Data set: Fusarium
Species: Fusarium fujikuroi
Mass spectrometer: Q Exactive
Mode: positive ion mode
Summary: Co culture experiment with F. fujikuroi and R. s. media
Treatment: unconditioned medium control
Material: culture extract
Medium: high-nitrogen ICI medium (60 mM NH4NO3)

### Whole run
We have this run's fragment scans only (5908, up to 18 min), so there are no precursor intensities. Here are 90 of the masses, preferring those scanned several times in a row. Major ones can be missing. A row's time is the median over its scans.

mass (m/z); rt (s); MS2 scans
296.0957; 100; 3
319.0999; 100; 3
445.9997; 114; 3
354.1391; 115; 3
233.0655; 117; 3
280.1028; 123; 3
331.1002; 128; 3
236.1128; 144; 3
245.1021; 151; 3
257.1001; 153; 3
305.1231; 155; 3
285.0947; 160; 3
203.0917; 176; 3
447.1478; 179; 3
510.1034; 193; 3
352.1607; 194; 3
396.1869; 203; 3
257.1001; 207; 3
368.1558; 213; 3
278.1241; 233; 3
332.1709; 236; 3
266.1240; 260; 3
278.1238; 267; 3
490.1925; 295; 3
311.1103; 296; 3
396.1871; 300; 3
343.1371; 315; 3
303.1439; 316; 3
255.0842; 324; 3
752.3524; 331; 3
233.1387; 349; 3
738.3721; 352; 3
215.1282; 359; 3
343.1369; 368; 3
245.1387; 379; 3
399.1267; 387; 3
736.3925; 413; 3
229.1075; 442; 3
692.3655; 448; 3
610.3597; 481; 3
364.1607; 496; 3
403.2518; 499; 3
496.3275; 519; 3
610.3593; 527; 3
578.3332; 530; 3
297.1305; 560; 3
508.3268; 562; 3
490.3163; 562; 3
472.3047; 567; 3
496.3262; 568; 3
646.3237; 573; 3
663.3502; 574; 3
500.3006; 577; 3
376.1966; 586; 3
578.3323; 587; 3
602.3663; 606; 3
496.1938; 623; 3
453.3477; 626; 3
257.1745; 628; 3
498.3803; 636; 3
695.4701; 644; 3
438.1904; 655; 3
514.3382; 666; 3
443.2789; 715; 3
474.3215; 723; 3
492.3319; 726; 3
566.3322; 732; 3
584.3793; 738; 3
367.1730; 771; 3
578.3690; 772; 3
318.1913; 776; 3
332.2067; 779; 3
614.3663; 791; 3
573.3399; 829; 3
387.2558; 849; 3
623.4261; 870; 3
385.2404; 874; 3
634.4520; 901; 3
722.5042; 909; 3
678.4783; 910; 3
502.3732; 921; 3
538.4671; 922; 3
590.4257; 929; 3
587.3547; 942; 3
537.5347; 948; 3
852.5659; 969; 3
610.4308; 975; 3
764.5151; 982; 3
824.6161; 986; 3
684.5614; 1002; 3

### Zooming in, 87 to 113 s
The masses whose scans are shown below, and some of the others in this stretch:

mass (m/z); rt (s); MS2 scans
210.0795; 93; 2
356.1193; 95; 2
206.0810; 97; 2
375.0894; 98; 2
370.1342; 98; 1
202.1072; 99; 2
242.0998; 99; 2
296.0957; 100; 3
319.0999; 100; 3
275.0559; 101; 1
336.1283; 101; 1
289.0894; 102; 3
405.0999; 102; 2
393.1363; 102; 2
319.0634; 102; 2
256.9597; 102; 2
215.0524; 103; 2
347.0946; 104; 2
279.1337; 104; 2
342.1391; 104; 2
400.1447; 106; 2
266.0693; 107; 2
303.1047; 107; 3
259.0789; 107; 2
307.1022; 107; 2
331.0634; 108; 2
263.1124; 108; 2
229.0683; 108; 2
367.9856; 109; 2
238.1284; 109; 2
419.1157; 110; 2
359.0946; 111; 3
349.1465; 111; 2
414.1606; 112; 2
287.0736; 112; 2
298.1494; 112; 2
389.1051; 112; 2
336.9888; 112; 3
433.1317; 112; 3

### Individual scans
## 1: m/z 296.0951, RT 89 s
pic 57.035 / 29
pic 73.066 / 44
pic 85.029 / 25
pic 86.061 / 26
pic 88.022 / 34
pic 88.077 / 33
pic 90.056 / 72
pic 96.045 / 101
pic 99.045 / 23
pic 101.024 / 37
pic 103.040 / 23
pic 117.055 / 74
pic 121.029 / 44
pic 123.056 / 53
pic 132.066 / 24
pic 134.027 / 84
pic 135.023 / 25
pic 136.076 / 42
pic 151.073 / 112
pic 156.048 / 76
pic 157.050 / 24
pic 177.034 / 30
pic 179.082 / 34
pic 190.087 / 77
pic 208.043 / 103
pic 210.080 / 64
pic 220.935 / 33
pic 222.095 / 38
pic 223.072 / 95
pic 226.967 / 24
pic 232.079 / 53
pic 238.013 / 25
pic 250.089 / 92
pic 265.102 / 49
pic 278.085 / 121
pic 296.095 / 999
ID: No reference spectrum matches. No confident formula. Mass differences fit H2O to 278.085, CH2O2 + H2O to 232.079, C2H2O3 to 222.095. Small ions: 132.066 C5H10NO3+, 117.055 C5H9O3+, 103.040 C4H7O3+, 101.024 C4H5O3+, 99.045 C5H7O2+, 96.045 C5H6NO+, 90.056 C3H8NO2+, 88.077 C4H10NO+, 86.061 C4H8NO+, 85.029 C4H5O2+, 73.066 C4H9O+, 57.035 C3H5O+.

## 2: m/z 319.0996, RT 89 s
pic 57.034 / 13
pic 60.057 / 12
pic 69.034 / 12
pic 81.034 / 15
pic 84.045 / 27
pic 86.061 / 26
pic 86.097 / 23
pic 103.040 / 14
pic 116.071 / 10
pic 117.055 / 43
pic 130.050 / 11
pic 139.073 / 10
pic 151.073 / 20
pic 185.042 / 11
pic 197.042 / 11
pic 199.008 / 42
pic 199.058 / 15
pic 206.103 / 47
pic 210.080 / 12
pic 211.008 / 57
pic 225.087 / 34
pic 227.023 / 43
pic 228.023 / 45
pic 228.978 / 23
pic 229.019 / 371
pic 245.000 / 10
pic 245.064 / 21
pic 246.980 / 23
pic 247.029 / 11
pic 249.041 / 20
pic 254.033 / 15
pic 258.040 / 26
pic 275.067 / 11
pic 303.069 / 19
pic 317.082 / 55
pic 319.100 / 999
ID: Reads as calcium adduct ion (CaC11H23N2O4S+).

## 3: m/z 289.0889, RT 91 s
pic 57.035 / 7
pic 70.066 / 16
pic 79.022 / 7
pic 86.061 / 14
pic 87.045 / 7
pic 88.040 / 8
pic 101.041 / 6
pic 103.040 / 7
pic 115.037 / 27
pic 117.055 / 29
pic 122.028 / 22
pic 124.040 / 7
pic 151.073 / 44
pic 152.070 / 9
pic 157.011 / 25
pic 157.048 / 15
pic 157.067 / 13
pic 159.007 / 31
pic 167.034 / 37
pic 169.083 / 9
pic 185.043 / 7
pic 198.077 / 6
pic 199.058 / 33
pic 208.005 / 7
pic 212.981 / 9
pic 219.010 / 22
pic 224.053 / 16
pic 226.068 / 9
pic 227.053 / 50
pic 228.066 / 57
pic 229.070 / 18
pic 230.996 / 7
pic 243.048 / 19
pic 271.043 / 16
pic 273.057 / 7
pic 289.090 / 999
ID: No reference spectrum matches. No confident formula. Mass differences fit C2H6O to 243.048, C5H8O4 to 157.048. Small ions: 117.055 C5H9O3+, 103.040 C4H7O3+, 88.040 C3H6NO2+, 87.045 C4H7O2+, 86.061 C4H8NO+, 70.066 C4H8N+, 57.035 C3H5O+. Commonly read as 70.066 (proline immonium), though other structures fit.

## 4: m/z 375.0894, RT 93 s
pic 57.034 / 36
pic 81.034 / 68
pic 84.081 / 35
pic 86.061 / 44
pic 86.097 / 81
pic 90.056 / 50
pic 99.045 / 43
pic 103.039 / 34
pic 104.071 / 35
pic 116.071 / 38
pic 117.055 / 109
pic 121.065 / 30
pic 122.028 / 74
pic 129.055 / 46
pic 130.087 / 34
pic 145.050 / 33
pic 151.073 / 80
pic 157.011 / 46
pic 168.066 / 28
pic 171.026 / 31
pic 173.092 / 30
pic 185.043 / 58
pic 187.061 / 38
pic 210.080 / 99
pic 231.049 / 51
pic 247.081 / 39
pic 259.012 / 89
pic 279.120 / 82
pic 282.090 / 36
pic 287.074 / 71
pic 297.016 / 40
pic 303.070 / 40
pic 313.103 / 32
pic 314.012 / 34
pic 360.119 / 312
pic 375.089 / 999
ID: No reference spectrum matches. No confident formula. Small ions: 173.092 C7H13N2O3+, 117.055 C5H9O3+, 116.071 C5H10NO2+, 104.071 C4H10NO2+, 103.039 C4H7O3+, 99.045 C5H7O2+, 90.056 C3H8NO2+, 86.097 C5H12N+, 86.061 C4H8NO+, 84.081 C5H10N+, 81.034 C5H5O+, 57.034 C3H5O+. Commonly read as 86.097 (leucine or isoleucine immonium), though other structures fit.

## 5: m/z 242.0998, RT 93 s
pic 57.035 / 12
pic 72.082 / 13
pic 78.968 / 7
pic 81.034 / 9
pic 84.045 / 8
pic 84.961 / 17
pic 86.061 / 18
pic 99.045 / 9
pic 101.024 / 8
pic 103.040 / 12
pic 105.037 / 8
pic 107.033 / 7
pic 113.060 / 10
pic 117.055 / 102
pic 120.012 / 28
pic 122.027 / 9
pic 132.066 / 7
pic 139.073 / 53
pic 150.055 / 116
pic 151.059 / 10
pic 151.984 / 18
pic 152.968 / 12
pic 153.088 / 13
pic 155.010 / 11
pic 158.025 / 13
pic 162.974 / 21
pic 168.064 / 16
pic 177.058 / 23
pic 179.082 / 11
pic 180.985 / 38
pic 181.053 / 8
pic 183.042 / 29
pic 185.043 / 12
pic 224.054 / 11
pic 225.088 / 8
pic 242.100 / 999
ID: Ion C9H17NNaO5+, likely [M+Na]+ of C9H17NO5; structure open. Class: Carboxylic acids and derivatives. This ion alone may not settle the call.
Peak formulas, by exact mass: 242.100 C9H17NNaO5+ precursor; 185.043 C6H10NaO5+ loss of C3H7N; 168.064 C6H11NNaO3+ loss of C3H6O2; 153.088 C7H14NaO2+ loss of C2H3NO3; 150.055 C8H8NO2+; 139.073 C6H12NaO2+; 132.066 C5H10NO3+; 117.055 C5H9O3+; 113.060 C6H9O2+; 103.040 C4H7O3+; 101.024 C4H5O3+; 99.045 C5H7O2+; 86.061 C4H8NO+; 84.045 C4H6NO+; 81.034 C5H5O+; 72.082 C4H10N+; 57.035 C3H5O+

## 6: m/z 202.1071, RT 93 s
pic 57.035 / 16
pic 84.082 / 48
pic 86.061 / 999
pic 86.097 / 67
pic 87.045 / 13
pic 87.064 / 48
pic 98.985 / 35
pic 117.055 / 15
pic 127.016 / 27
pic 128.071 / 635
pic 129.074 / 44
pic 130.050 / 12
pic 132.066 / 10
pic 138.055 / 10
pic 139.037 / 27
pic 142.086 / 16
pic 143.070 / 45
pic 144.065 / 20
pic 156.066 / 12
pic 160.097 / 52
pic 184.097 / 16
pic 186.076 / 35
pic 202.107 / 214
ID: Ion formula C9H16NO4+; adduct and structure open.
Peak formulas, by exact mass: 202.107 C9H16NO4+ precursor; 160.097 C7H14NO3+ loss of C2H2O; 128.071 C6H10NO2+ loss of C3H6O2; 86.097 C5H12N+; 86.061 C4H8NO+; 84.082 C5H10N+

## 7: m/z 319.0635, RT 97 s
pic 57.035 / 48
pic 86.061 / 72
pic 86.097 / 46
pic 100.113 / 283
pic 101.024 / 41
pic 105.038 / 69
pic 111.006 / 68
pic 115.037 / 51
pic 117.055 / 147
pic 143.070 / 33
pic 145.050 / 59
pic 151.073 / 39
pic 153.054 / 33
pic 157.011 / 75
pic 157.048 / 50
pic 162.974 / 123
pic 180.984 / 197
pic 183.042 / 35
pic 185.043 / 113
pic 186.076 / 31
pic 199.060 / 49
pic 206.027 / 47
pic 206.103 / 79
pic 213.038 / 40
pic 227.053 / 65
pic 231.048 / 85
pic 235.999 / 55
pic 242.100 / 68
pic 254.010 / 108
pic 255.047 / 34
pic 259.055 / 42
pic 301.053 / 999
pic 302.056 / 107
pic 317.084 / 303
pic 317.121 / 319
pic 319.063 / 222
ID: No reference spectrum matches. No confident formula. Mass differences fit H2O to 301.053. Small ions: 117.055 C5H9O3+, 100.113 C6H14N+, 86.061 C4H8NO+.

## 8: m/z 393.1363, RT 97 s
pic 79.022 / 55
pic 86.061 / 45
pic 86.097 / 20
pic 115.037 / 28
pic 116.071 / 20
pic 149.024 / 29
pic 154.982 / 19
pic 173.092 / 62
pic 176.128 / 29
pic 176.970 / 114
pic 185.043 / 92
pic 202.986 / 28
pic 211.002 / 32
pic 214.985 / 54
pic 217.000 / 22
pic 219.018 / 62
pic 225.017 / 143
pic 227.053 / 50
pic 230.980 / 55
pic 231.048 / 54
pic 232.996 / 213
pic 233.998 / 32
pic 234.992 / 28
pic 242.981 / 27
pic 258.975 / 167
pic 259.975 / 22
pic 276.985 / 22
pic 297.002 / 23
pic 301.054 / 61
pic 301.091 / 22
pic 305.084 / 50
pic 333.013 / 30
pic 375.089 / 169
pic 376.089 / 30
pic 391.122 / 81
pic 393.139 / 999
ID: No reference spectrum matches. No confident formula. Small ions: 173.092 C7H13N2O3+, 116.071 C5H10NO2+, 86.097 C5H12N+, 86.061 C4H8NO+.

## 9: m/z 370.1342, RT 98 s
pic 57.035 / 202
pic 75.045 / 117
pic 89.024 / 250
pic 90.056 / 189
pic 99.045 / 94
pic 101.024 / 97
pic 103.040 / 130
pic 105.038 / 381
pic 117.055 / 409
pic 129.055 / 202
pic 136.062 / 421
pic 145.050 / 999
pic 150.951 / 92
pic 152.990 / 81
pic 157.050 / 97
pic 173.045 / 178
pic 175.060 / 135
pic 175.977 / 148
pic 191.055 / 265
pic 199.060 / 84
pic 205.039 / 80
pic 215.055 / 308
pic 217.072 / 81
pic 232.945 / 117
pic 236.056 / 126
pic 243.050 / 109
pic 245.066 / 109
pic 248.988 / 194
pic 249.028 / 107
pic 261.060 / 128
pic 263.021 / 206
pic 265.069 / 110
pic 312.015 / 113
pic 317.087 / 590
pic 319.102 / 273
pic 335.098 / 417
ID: Ion C13H24NO11+, likely [M+NH4]+ of C13H20O11; structure open.
Peak formulas, by exact mass: 335.098 C13H19O10+ loss of H2O + NH3; 317.087 C13H17O9+ loss of 2 H2O + NH3; 261.060 C10H13O8+; 245.066 C10H13O7+; 243.050 C10H11O7+; 236.056 C11H10NO5+; 217.072 C9H13O6+; 199.060 C9H11O5+; 191.055 C7H11O6+; 175.060 C7H11O5+; 173.045 C7H9O5+; 157.050 C7H9O4+; 145.050 C6H9O4+; 129.055 C6H9O3+; 117.055 C5H9O3+; 103.040 C4H7O3+; 101.024 C4H5O3+; 99.045 C5H7O2+; 89.024 C3H5O3+; 75.045 C3H7O2+; 57.035 C3H5O+

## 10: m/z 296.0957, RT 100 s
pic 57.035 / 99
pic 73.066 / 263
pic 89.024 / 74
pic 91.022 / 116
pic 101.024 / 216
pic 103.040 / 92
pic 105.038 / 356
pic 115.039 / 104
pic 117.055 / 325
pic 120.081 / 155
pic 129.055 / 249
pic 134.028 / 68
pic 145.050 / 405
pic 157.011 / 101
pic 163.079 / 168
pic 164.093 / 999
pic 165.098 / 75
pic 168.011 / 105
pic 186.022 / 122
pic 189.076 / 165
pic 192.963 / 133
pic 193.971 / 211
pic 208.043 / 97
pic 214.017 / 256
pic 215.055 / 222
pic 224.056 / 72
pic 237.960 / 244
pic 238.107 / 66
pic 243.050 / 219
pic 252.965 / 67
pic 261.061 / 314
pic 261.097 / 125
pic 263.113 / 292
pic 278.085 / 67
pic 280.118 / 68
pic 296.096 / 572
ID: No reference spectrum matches. Candidate ion formulas, none certain: C14H18NO4S+, score 0.09. Mass differences fit H2O + NH3 to 261.061. Small ions: 120.081 C8H10N+, 117.055 C5H9O3+, 115.039 C5H7O3+, 103.040 C4H7O3+, 101.024 C4H5O3+, 89.024 C3H5O3+, 73.066 C4H9O+, 57.035 C3H5O+. Commonly read as 120.081 (phenylalanine immonium), though other structures fit.

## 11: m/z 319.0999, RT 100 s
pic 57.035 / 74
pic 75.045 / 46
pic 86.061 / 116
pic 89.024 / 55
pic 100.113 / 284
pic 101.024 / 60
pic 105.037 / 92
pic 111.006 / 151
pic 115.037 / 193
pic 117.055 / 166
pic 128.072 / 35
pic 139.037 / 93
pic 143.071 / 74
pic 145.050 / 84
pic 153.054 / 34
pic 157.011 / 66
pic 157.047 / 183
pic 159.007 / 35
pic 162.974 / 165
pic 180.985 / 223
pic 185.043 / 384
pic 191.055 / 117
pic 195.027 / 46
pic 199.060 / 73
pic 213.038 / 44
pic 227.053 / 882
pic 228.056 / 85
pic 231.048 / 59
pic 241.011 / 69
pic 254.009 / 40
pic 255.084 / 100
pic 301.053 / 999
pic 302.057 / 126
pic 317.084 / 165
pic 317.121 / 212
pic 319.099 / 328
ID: Ion formula probably C11H20NaO9+. A better scan would help confirm this.

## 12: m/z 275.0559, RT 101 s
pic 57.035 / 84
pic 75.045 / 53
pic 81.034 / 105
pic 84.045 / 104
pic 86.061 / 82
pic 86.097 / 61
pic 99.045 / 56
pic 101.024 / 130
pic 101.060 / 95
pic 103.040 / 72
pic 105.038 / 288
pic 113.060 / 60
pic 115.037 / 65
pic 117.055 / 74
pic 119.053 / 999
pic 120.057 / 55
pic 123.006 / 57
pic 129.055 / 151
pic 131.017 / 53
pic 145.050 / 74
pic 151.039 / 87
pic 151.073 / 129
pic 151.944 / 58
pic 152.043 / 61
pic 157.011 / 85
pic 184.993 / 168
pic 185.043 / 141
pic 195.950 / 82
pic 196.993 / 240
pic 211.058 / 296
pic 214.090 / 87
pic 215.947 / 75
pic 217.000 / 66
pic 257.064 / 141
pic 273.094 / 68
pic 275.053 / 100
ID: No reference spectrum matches. No confident formula. Small ions: 117.055 C5H9O3+, 103.040 C4H7O3+, 101.024 C4H5O3+, 86.061 C4H8NO+, 84.045 C4H6NO+, 81.034 C5H5O+, 75.045 C3H7O2+.

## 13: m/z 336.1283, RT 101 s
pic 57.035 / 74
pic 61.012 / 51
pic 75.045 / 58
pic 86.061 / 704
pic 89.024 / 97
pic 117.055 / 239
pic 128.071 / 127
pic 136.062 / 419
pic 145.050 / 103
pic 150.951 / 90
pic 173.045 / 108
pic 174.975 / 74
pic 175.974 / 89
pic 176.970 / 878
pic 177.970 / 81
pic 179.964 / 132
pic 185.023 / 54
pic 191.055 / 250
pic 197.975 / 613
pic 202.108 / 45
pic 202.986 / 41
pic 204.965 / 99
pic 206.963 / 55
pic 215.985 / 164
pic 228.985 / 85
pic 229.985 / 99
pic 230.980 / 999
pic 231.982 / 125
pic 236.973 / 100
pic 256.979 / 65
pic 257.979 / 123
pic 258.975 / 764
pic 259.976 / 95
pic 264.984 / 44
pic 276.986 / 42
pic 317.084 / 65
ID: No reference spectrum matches. No confident formula. Small ions: 117.055 C5H9O3+, 89.024 C3H5O3+, 86.061 C4H8NO+, 75.045 C3H7O2+.

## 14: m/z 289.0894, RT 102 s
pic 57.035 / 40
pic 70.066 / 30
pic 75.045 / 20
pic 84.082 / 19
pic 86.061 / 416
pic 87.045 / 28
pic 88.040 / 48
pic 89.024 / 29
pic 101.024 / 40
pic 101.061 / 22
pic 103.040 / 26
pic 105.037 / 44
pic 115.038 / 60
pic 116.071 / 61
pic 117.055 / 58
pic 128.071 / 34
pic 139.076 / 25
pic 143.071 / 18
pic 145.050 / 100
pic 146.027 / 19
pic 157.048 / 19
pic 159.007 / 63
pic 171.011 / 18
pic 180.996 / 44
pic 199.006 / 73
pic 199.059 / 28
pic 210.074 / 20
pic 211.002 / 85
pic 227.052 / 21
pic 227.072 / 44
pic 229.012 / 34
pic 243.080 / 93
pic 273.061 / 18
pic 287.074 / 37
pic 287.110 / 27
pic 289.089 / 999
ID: Ion formula probably C10H18NaO8+. A better scan would help confirm this.

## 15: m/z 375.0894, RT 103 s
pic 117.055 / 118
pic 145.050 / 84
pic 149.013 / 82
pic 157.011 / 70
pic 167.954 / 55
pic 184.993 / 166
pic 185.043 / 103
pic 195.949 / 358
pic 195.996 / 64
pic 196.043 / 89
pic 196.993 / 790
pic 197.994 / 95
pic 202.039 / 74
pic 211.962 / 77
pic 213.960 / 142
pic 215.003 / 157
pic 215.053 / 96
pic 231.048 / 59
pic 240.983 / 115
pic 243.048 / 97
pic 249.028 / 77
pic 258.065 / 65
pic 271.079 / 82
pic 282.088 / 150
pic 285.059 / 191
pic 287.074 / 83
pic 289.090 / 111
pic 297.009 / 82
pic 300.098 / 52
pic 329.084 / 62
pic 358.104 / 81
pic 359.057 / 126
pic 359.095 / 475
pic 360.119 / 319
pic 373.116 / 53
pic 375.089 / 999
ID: Comes out with scan 9, and together they fit one molecule, C13H20O11, as [M+NH4]+ there and [M+Na]+ here. That would make the ion C13H20NaO11+.
Peak formulas, by exact mass: 375.089 C13H20NaO11+ precursor; 329.084 C12H18NaO9+ loss of CH2O2; 289.090 C10H18NaO8+ loss of C3H2O3; 287.074 C10H16NaO8+ loss of C3H4O3; 285.059 C10H14NaO8+ loss of C3H6O3; 271.079 C10H16NaO7+; 243.048 C8H12NaO7+; 231.048 C7H12NaO7+; 215.053 C7H12NaO6+; 185.043 C6H10NaO5+; 157.011 C4H6NaO5+; 145.050 C6H9O4+; 117.055 C5H9O3+

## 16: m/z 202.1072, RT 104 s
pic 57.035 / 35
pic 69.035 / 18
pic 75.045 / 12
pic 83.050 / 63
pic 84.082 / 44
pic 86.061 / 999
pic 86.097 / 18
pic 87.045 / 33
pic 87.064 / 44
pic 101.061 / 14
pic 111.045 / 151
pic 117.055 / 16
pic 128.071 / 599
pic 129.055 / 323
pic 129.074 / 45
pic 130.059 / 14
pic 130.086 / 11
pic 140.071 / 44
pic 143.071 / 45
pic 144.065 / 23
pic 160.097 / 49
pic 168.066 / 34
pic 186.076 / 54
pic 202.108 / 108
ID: Ion formula C9H16NO4+; adduct and structure open. Class: Carboxylic acids and derivatives.
Peak formulas, by exact mass: 202.108 C9H16NO4+ precursor; 186.076 C8H12NO4+ loss of CH4; 160.097 C7H14NO3+ loss of C2H2O; 140.071 C7H10NO2+ loss of C2H6O2; 129.055 C6H9O3+ loss of C3H7NO; 128.071 C6H10NO2+ loss of C3H6O2; 111.045 C6H7O2+ loss of C3H9NO2; 86.061 C4H8NO+; 84.082 C5H10N+; 83.050 C5H7O+

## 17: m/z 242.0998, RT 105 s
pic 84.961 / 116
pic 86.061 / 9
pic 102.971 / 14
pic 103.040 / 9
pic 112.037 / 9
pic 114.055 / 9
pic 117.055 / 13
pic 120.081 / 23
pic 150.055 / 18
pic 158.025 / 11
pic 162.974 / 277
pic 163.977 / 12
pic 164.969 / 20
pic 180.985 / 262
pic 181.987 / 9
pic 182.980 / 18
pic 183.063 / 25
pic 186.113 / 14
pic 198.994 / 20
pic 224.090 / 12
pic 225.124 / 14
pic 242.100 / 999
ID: Ion formula C9H17NNaO5+; adduct and structure open. This ion alone may not settle the call.

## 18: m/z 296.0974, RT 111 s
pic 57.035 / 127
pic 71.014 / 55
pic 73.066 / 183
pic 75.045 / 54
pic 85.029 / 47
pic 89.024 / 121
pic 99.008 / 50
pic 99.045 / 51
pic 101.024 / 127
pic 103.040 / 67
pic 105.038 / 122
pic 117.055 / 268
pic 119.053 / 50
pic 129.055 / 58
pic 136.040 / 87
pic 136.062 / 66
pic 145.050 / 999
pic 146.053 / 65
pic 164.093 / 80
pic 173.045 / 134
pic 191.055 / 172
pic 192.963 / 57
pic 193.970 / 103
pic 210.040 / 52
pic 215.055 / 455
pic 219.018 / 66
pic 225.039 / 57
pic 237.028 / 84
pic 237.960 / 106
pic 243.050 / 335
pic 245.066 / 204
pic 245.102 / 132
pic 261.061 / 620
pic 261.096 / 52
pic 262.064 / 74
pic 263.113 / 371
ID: Ion C10H18NO9+, likely [M+NH4]+ of C10H14O9; structure open.
Peak formulas, by exact mass: 261.061 C10H13O8+ loss of H2O + NH3; 243.050 C10H11O7+ loss of 2 H2O + NH3; 225.039 C10H9O6+; 215.055 C9H11O6+; 210.040 C9H8NO5+; 191.055 C7H11O6+; 173.045 C7H9O5+; 164.093 C6H14NO4+; 145.050 C6H9O4+; 129.055 C6H9O3+; 117.055 C5H9O3+; 103.040 C4H7O3+; 101.024 C4H5O3+; 99.045 C5H7O2+; 99.008 C4H3O3+; 89.024 C3H5O3+; 85.029 C4H5O2+; 75.045 C3H7O2+; 73.066 C4H9O+; 71.014 C3H3O2+; 57.035 C3H5O+

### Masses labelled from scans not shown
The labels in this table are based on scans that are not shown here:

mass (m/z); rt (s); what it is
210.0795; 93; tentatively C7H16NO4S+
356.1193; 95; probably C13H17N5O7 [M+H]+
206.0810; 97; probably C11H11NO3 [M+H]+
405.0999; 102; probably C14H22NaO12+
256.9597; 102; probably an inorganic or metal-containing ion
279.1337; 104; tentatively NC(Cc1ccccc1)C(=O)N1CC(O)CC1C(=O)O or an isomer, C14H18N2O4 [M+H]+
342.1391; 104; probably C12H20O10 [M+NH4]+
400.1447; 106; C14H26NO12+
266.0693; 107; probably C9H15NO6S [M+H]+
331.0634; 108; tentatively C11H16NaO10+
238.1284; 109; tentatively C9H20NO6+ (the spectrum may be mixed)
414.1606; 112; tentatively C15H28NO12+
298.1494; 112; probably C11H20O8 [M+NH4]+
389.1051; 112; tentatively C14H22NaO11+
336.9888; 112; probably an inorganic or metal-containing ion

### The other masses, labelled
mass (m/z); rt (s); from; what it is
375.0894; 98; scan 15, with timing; probably [M+Na]+ of the molecule that gives 370.1342 (C13H20O11)
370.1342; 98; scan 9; probably C13H20O11 [M+NH4]+
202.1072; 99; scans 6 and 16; C9H16NO4+
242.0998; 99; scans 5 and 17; probably C9H17NO5 [M+Na]+
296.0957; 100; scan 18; probably C10H14O9 [M+NH4]+
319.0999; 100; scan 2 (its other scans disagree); probably a calcium adduct ion
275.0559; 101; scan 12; unassigned
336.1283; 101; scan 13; unassigned
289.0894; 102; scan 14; tentatively C10H18NaO8+
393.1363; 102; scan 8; unassigned
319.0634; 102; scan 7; unassigned
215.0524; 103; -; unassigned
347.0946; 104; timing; probably [M+Na]+ of the molecule that gives 342.1391 (C12H20O10)
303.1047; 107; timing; probably [M+Na]+ of the molecule that gives 298.1494 (C11H20O8)
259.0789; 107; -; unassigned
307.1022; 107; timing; probably [M+H-H2O]+ of the molecule that gives 342.1391 (C12H20O10)
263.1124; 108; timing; probably [M+H-H2O]+ of the molecule that gives 298.1494 (C11H20O8)
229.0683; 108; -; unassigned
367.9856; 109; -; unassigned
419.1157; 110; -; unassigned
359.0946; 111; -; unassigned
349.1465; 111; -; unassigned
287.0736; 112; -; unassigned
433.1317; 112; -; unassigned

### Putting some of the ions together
- At 98 s, 2 masses probably come from one molecule, C13H20O11: 370.1342 [M+NH4]+ and 375.0894 [M+Na]+.
- At 104 s, 3 masses probably come from one molecule, C12H20O10: 342.1391 [M+NH4]+, 347.0946 [M+Na]+ and 307.1022 [M+H-H2O]+.
- At 112 s, 3 masses probably come from one molecule, C11H20O8: 298.1494 [M+NH4]+, 303.1047 [M+Na]+ and 263.1124 [M+H-H2O]+.